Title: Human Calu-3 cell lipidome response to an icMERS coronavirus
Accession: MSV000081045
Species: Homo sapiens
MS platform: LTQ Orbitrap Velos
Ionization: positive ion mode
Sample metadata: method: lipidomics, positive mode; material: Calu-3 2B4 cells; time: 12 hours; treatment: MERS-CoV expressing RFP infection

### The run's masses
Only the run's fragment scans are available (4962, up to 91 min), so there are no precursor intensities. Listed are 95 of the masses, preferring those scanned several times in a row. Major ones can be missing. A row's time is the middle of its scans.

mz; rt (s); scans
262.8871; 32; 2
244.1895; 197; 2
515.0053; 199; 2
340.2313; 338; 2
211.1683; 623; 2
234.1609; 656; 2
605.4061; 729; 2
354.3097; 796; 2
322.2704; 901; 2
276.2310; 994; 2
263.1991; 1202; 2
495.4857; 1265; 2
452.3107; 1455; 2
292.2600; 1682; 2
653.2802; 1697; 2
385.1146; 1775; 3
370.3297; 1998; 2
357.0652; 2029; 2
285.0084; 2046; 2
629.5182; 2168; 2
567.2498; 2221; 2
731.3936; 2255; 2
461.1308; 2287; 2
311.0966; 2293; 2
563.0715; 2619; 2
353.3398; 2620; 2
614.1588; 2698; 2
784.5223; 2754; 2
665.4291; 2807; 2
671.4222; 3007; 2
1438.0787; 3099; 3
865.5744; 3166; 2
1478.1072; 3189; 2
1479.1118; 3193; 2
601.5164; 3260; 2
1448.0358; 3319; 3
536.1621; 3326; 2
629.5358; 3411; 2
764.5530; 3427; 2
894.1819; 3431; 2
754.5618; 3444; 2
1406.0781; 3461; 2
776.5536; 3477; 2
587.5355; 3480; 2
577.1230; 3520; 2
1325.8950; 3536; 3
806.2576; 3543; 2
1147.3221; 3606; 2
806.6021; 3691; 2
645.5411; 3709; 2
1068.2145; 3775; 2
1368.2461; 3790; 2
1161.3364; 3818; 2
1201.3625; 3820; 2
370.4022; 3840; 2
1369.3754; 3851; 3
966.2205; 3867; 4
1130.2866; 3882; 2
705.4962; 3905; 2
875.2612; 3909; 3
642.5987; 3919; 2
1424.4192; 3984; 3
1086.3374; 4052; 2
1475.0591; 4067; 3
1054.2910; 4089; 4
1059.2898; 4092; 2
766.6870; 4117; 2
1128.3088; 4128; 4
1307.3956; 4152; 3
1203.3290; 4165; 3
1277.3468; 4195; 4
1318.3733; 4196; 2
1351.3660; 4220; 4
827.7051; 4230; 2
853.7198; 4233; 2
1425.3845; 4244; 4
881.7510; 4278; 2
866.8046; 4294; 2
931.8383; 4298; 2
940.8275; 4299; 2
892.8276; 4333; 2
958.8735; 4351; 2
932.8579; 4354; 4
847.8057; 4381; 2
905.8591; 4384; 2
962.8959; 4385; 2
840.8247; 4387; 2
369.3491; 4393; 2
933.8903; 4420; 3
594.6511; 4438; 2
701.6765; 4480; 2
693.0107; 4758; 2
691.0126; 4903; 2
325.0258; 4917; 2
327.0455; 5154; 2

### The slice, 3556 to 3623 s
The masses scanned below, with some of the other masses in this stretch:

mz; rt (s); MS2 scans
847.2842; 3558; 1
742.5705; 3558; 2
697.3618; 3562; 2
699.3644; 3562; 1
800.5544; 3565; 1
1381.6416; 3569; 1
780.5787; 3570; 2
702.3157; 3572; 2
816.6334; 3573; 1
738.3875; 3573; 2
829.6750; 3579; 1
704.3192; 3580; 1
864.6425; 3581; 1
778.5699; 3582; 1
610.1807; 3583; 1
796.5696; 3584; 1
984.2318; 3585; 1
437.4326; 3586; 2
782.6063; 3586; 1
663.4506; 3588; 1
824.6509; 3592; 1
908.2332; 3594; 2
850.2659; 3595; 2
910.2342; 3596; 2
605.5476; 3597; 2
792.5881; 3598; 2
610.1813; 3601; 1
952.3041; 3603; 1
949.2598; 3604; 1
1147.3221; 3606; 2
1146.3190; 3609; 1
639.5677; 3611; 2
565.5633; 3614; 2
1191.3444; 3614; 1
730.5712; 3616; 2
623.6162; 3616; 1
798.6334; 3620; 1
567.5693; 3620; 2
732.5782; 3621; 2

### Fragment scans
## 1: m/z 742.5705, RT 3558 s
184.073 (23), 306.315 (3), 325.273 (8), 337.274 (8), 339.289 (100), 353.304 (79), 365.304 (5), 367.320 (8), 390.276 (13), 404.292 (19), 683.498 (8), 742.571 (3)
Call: Ion formula probably C42H81NO7P+.
Peak assignments: 742.571: precursor | 683.498: C39H72O7P+ | 404.292: C21H43NO4P+ | 390.276: C20H41NO4P+ | 367.320: C23H43O3+ | 365.304: C23H41O3+ | 353.304: C22H41O3+ | 339.289: C21H39O3+ | 337.274: C21H37O3+ | 325.273: C20H37O3+ | 184.073: C5H15NO4P+

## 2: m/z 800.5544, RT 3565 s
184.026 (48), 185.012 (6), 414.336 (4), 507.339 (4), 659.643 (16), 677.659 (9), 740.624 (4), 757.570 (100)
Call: Ion formula probably C45H80NNaO7P+. This scan alone may not settle the call. Some main peaks are unassigned, so the spectrum may be mixed.

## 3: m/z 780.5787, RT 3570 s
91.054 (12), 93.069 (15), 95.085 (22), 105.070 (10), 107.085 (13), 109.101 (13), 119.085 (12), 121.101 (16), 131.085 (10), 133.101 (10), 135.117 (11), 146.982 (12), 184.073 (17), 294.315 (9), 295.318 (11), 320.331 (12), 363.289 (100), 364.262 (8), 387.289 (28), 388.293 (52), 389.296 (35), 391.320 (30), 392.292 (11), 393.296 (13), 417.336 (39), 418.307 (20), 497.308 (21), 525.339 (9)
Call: Low-mass fragments fit 135.117 C10H15+, 133.101 C10H13+, 131.085 C10H11+, 121.101 C9H13+, 119.085 C9H11+, 109.101 C8H13+, 107.085 C8H11+, 105.070 C8H9+, 95.085 C7H11+, 93.069 C7H9+, 91.054 C7H7+.

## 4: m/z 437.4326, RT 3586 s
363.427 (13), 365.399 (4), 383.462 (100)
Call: Ion formula probably C29H57O2+. Another ion of the same compound would help confirm this. Some main peaks are unassigned, so the spectrum may be mixed.

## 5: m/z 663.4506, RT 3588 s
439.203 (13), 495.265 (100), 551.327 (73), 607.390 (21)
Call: Likely Tris(2,4-di-tert-butylphenyl)phosphate, CC(C)(C)c1ccc(OP(=O)(Oc2ccc(C(C)(C)C)cc2C(C)(C)C)Oc2ccc(C(C)(C)C)cc2C(C)(C)C)c(C(C)(C)C)c1 or a close isomer (C42H63O4P, [M+H]+). Confidence 0.75. Likely class: Organic phosphoric acids and derivatives.
Candidates for C42H63O4P [M+H]+, with the chance of each: Tris(2,4-di-tert-butylphenyl)phosphate, CC(C)(C)c1ccc(OP(=O)(Oc2ccc(C(C)(C)C)cc2C(C)(C)C)Oc2ccc(C(C)(C)C)cc2C(C)(C)C)c(C(C)(C)C)c1: 0.40 | tris(3,5-ditert-butylphenyl) phosphate, CC(C)(C)c1cc(OP(=O)(Oc2cc(C(C)(C)C)cc(C(C)(C)C)c2)Oc2cc(C(C)(C)C)cc(C(C)(C)C)c2)cc(C(C)(C)C)c1: 0.04 | not listed: 0.56
Peak assignments: 607.390: C38H56O4P+ | 551.327: C34H48O4P+ | 495.265: C30H40O4P+ | 439.203: C26H32O4P+

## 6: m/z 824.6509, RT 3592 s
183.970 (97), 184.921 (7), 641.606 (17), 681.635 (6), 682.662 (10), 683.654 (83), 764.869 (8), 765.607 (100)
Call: Ion formula probably C48H91NO7P+. This scan alone may not settle the call.

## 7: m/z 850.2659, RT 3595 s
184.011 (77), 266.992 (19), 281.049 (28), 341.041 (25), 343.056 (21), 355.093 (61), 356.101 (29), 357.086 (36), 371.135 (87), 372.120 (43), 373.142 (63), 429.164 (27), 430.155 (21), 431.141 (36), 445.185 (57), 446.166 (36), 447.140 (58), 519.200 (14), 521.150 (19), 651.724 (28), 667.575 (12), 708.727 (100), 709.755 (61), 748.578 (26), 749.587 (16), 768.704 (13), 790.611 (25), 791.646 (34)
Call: Likely siloxane background ion. This scan alone may not settle the call. Confidence 0.93.

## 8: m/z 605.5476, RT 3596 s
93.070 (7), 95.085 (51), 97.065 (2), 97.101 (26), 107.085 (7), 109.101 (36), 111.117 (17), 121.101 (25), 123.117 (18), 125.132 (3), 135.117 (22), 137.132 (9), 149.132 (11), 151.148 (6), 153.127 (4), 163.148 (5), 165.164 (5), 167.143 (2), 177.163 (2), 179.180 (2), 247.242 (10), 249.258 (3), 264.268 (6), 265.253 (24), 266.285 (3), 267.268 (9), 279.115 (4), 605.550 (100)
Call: Ion C39H73O4+, likely [M+H-H2O]+ of C39H74O5; structure open. Confidence 0.95. Likely class: Glycerolipids.
Peak assignments: 605.550: precursor | 267.268: C18H35O+ | 265.253: C18H33O+ | 249.258: C18H33+ | 247.242: C18H31+ | 177.163: C13H21+ | 165.164: C12H21+ | 163.148: C12H19+ | 153.127: C10H17O+ | 151.148: C11H19+ | 149.132: C11H17+ | 137.132: C10H17+ | 135.117: C10H15+ | 125.132: C9H17+ | 123.117: C9H15+ | 121.101: C9H13+ | 111.117: C8H15+ | 109.101: C8H13+ | 107.085: C8H11+ | 97.101: C7H13+ | 95.085: C7H11+ | 93.070: C7H9+

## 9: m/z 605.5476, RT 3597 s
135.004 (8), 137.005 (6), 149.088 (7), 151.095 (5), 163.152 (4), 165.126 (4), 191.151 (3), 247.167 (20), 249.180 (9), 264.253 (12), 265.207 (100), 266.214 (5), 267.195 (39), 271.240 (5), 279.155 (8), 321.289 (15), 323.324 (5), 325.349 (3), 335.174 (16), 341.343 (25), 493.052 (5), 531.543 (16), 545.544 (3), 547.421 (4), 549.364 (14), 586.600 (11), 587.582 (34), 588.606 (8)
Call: Ion formula probably C39H73O4+.

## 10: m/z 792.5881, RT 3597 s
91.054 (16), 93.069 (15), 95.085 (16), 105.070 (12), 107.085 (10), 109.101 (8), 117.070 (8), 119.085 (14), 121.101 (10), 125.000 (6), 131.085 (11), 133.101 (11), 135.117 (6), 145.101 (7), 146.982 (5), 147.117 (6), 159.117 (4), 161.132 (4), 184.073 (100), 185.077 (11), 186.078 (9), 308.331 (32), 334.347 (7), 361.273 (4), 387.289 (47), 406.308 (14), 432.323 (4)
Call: Ion formula probably C46H83NO7P+.
Peak assignments: 406.308: C21H45NO4P+ | 387.289: C25H39O3+ | 334.347: C23H44N+ | 308.331: C21H42N+ | 184.073: C5H15NO4P+ | 159.117: C12H15+ | 147.117: C11H15+ | 145.101: C11H13+ | 135.117: C10H15+ | 133.101: C10H13+ | 131.085: C10H11+ | 125.000: C2H6O4P+ | 121.101: C9H13+ | 119.085: C9H11+ | 117.070: C9H9+ | 109.101: C8H13+ | 107.085: C8H11+ | 105.070: C8H9+ | 95.085: C7H11+ | 93.069: C7H9+ | 91.054: C7H7+

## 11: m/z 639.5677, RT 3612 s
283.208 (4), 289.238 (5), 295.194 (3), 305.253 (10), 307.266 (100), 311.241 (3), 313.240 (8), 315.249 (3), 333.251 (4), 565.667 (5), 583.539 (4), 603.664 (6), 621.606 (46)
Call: Ion formula probably C43H75O3+. This scan alone may not settle the call. Some main peaks are unassigned, so the spectrum may be mixed.

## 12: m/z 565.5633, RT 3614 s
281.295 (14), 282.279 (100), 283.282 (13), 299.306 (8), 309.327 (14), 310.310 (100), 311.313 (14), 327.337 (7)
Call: Likely N-[2-(hexadecanoylamino)ethyl]octadecanamide, CCCCCCCCCCCCCCCCCC(=O)NCCNC(=O)CCCCCCCCCCCCCCC or a close isomer (C36H72N2O2, [M+H]+). Confidence 0.73.
Peak assignments: 327.337: C20H43N2O+ | 310.310: C20H40NO+ | 309.327: C20H41N2+ | 299.306: C18H39N2O+ | 282.279: C18H36NO+ | 281.295: C18H37N2+

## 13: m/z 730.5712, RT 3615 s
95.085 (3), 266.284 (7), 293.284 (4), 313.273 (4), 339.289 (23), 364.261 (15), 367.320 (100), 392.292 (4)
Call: Ion formula C41H81NO7P+; adduct and structure open. Confidence 0.99. Likely class: Glycerophospholipids.
Peak assignments: 367.320: C23H43O3+ | 364.261: C18H39NO4P+ | 339.289: C21H39O3+ | 313.273: C19H37O3+ | 266.284: C18H36N+

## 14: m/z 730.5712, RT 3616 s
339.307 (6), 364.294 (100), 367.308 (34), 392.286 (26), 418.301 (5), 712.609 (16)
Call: Ion formula probably C41H81NO7P+. This scan alone may not settle the call.

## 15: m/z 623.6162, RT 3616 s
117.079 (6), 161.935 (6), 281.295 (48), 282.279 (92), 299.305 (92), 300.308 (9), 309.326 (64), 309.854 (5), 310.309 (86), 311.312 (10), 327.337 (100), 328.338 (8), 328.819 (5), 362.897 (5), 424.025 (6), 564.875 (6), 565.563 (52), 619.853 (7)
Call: Ion formula probably C38H79N4O2+. This scan alone may not settle the call. Confidence 0.70.
Candidates for C38H78N4O2 [M+H]+, with the chance of each: CCCCCCCCCCCCCCCC(=O)NCCNCCNCCNC(=O)CCCCCCCCCCCCCCC: 0.27 | not listed: 0.73
Peak assignments: 327.337: C20H43N2O+ | 310.309: C20H40NO+ | 309.326: C20H41N2+ | 299.305: C18H39N2O+ | 282.279: C18H36NO+ | 281.295: C18H37N2+

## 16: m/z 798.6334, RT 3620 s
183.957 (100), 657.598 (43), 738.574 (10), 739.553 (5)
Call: Ion formula probably C46H89NO7P+.

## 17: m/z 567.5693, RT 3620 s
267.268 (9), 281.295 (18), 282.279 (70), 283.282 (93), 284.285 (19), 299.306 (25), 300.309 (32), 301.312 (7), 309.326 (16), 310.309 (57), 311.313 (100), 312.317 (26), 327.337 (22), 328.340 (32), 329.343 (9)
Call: Ion formula C36H73N2O2+; adduct and structure open. What was isolated is the M+2 isotope of that ion.

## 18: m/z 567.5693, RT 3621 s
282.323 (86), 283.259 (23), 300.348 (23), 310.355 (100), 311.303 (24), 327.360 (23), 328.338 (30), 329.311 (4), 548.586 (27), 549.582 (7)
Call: Ion formula probably C36H73N2O2+. What was isolated is the M+2 isotope of that ion.

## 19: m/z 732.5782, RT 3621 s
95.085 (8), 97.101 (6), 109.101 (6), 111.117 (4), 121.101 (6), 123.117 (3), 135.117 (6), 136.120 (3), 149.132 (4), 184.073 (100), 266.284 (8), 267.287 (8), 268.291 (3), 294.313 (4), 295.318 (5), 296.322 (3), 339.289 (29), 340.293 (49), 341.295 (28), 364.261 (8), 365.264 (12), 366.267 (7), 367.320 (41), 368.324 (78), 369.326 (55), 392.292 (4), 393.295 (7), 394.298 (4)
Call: Low-mass fragments fit 135.117 C10H15+, 121.101 C9H13+, 109.101 C8H13+, 97.101 C7H13+, 95.085 C7H11+.

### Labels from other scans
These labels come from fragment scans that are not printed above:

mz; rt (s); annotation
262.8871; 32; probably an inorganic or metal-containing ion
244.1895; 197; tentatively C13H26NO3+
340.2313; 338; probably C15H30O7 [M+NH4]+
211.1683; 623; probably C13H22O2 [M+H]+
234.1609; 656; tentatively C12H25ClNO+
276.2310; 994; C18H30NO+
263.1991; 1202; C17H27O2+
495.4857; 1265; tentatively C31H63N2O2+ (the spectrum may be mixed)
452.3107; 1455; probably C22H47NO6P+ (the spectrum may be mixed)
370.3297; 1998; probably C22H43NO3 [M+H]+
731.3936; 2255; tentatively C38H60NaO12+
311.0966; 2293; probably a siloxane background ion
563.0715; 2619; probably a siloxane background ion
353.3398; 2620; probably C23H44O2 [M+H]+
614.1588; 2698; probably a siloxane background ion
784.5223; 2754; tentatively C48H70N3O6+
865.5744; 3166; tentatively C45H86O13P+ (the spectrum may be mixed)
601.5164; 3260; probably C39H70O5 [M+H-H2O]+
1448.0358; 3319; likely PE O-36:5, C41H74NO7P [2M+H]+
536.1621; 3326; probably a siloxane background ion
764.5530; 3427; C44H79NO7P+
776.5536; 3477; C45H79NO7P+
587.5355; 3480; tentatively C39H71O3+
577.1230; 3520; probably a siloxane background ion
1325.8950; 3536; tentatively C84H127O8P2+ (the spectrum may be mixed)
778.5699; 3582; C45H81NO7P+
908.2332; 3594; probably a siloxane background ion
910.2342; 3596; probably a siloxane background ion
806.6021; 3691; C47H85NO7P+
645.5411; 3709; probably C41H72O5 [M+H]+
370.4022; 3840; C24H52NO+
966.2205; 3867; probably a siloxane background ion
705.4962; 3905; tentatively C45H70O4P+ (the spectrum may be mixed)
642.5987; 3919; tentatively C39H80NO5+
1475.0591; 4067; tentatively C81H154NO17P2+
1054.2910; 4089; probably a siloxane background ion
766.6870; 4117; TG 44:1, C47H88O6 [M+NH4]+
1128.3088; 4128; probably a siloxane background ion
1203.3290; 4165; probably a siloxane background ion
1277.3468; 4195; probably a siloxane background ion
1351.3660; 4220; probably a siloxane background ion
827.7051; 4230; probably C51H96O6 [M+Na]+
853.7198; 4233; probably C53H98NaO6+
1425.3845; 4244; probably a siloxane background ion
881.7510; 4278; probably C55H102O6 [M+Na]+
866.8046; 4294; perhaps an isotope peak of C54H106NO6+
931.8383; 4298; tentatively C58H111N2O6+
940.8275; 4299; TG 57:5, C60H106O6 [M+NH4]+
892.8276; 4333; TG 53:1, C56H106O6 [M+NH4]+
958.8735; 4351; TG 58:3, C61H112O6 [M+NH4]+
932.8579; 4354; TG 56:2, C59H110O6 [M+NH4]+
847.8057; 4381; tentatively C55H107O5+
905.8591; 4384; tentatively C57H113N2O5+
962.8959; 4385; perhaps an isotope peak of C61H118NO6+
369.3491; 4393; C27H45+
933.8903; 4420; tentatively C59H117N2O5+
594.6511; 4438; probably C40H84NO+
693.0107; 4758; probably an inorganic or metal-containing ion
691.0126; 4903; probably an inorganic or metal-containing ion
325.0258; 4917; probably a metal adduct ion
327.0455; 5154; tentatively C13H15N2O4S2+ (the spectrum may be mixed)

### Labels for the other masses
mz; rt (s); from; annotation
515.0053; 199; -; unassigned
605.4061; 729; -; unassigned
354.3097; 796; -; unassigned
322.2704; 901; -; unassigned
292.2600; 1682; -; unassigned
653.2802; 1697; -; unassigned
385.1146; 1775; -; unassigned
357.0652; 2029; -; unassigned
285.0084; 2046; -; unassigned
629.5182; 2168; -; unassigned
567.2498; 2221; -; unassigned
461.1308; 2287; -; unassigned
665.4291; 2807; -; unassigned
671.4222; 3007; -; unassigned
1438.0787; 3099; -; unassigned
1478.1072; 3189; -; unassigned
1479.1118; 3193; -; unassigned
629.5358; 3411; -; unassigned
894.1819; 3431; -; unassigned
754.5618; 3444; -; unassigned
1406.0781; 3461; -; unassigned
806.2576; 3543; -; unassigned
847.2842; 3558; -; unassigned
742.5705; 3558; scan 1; tentatively C42H81NO7P+
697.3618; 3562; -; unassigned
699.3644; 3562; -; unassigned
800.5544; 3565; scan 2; tentatively C45H80NNaO7P+ (the spectrum may be mixed)
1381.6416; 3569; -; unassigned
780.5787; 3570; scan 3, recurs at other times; unassigned (perhaps background, or a peak's tail)
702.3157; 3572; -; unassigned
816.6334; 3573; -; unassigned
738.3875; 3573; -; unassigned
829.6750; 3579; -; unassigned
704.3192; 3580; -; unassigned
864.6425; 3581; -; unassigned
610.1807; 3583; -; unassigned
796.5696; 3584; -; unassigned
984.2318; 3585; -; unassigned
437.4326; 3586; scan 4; tentatively C29H57O2+ (the spectrum may be mixed)
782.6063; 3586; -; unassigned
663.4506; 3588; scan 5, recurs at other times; likely Tris(2,4-di-tert-butylphenyl)phosphate or an isomer, C42H63O4P [M+H]+, usually a lab contaminant (perhaps background, or a peak's tail)
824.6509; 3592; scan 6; tentatively C48H91NO7P+
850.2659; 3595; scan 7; probably a siloxane background ion
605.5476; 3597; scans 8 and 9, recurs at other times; probably C39H74O5 [M+H-H2O]+ (perhaps background, or a peak's tail)
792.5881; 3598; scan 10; tentatively C46H83NO7P+
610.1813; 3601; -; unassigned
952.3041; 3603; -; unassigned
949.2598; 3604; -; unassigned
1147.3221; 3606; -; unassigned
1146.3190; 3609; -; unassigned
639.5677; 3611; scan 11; tentatively C43H75O3+ (the spectrum may be mixed)
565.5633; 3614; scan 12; likely N-[2-(hexadecanoylamino)ethyl]octadecanamide or an isomer, C36H72N2O2 [M+H]+, usually a lab contaminant
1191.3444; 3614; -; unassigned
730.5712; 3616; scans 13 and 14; C41H81NO7P+
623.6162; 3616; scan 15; tentatively C38H79N4O2+
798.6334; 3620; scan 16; tentatively C46H89NO7P+
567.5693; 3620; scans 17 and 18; perhaps an isotope peak of C36H73N2O2+
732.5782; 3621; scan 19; unassigned
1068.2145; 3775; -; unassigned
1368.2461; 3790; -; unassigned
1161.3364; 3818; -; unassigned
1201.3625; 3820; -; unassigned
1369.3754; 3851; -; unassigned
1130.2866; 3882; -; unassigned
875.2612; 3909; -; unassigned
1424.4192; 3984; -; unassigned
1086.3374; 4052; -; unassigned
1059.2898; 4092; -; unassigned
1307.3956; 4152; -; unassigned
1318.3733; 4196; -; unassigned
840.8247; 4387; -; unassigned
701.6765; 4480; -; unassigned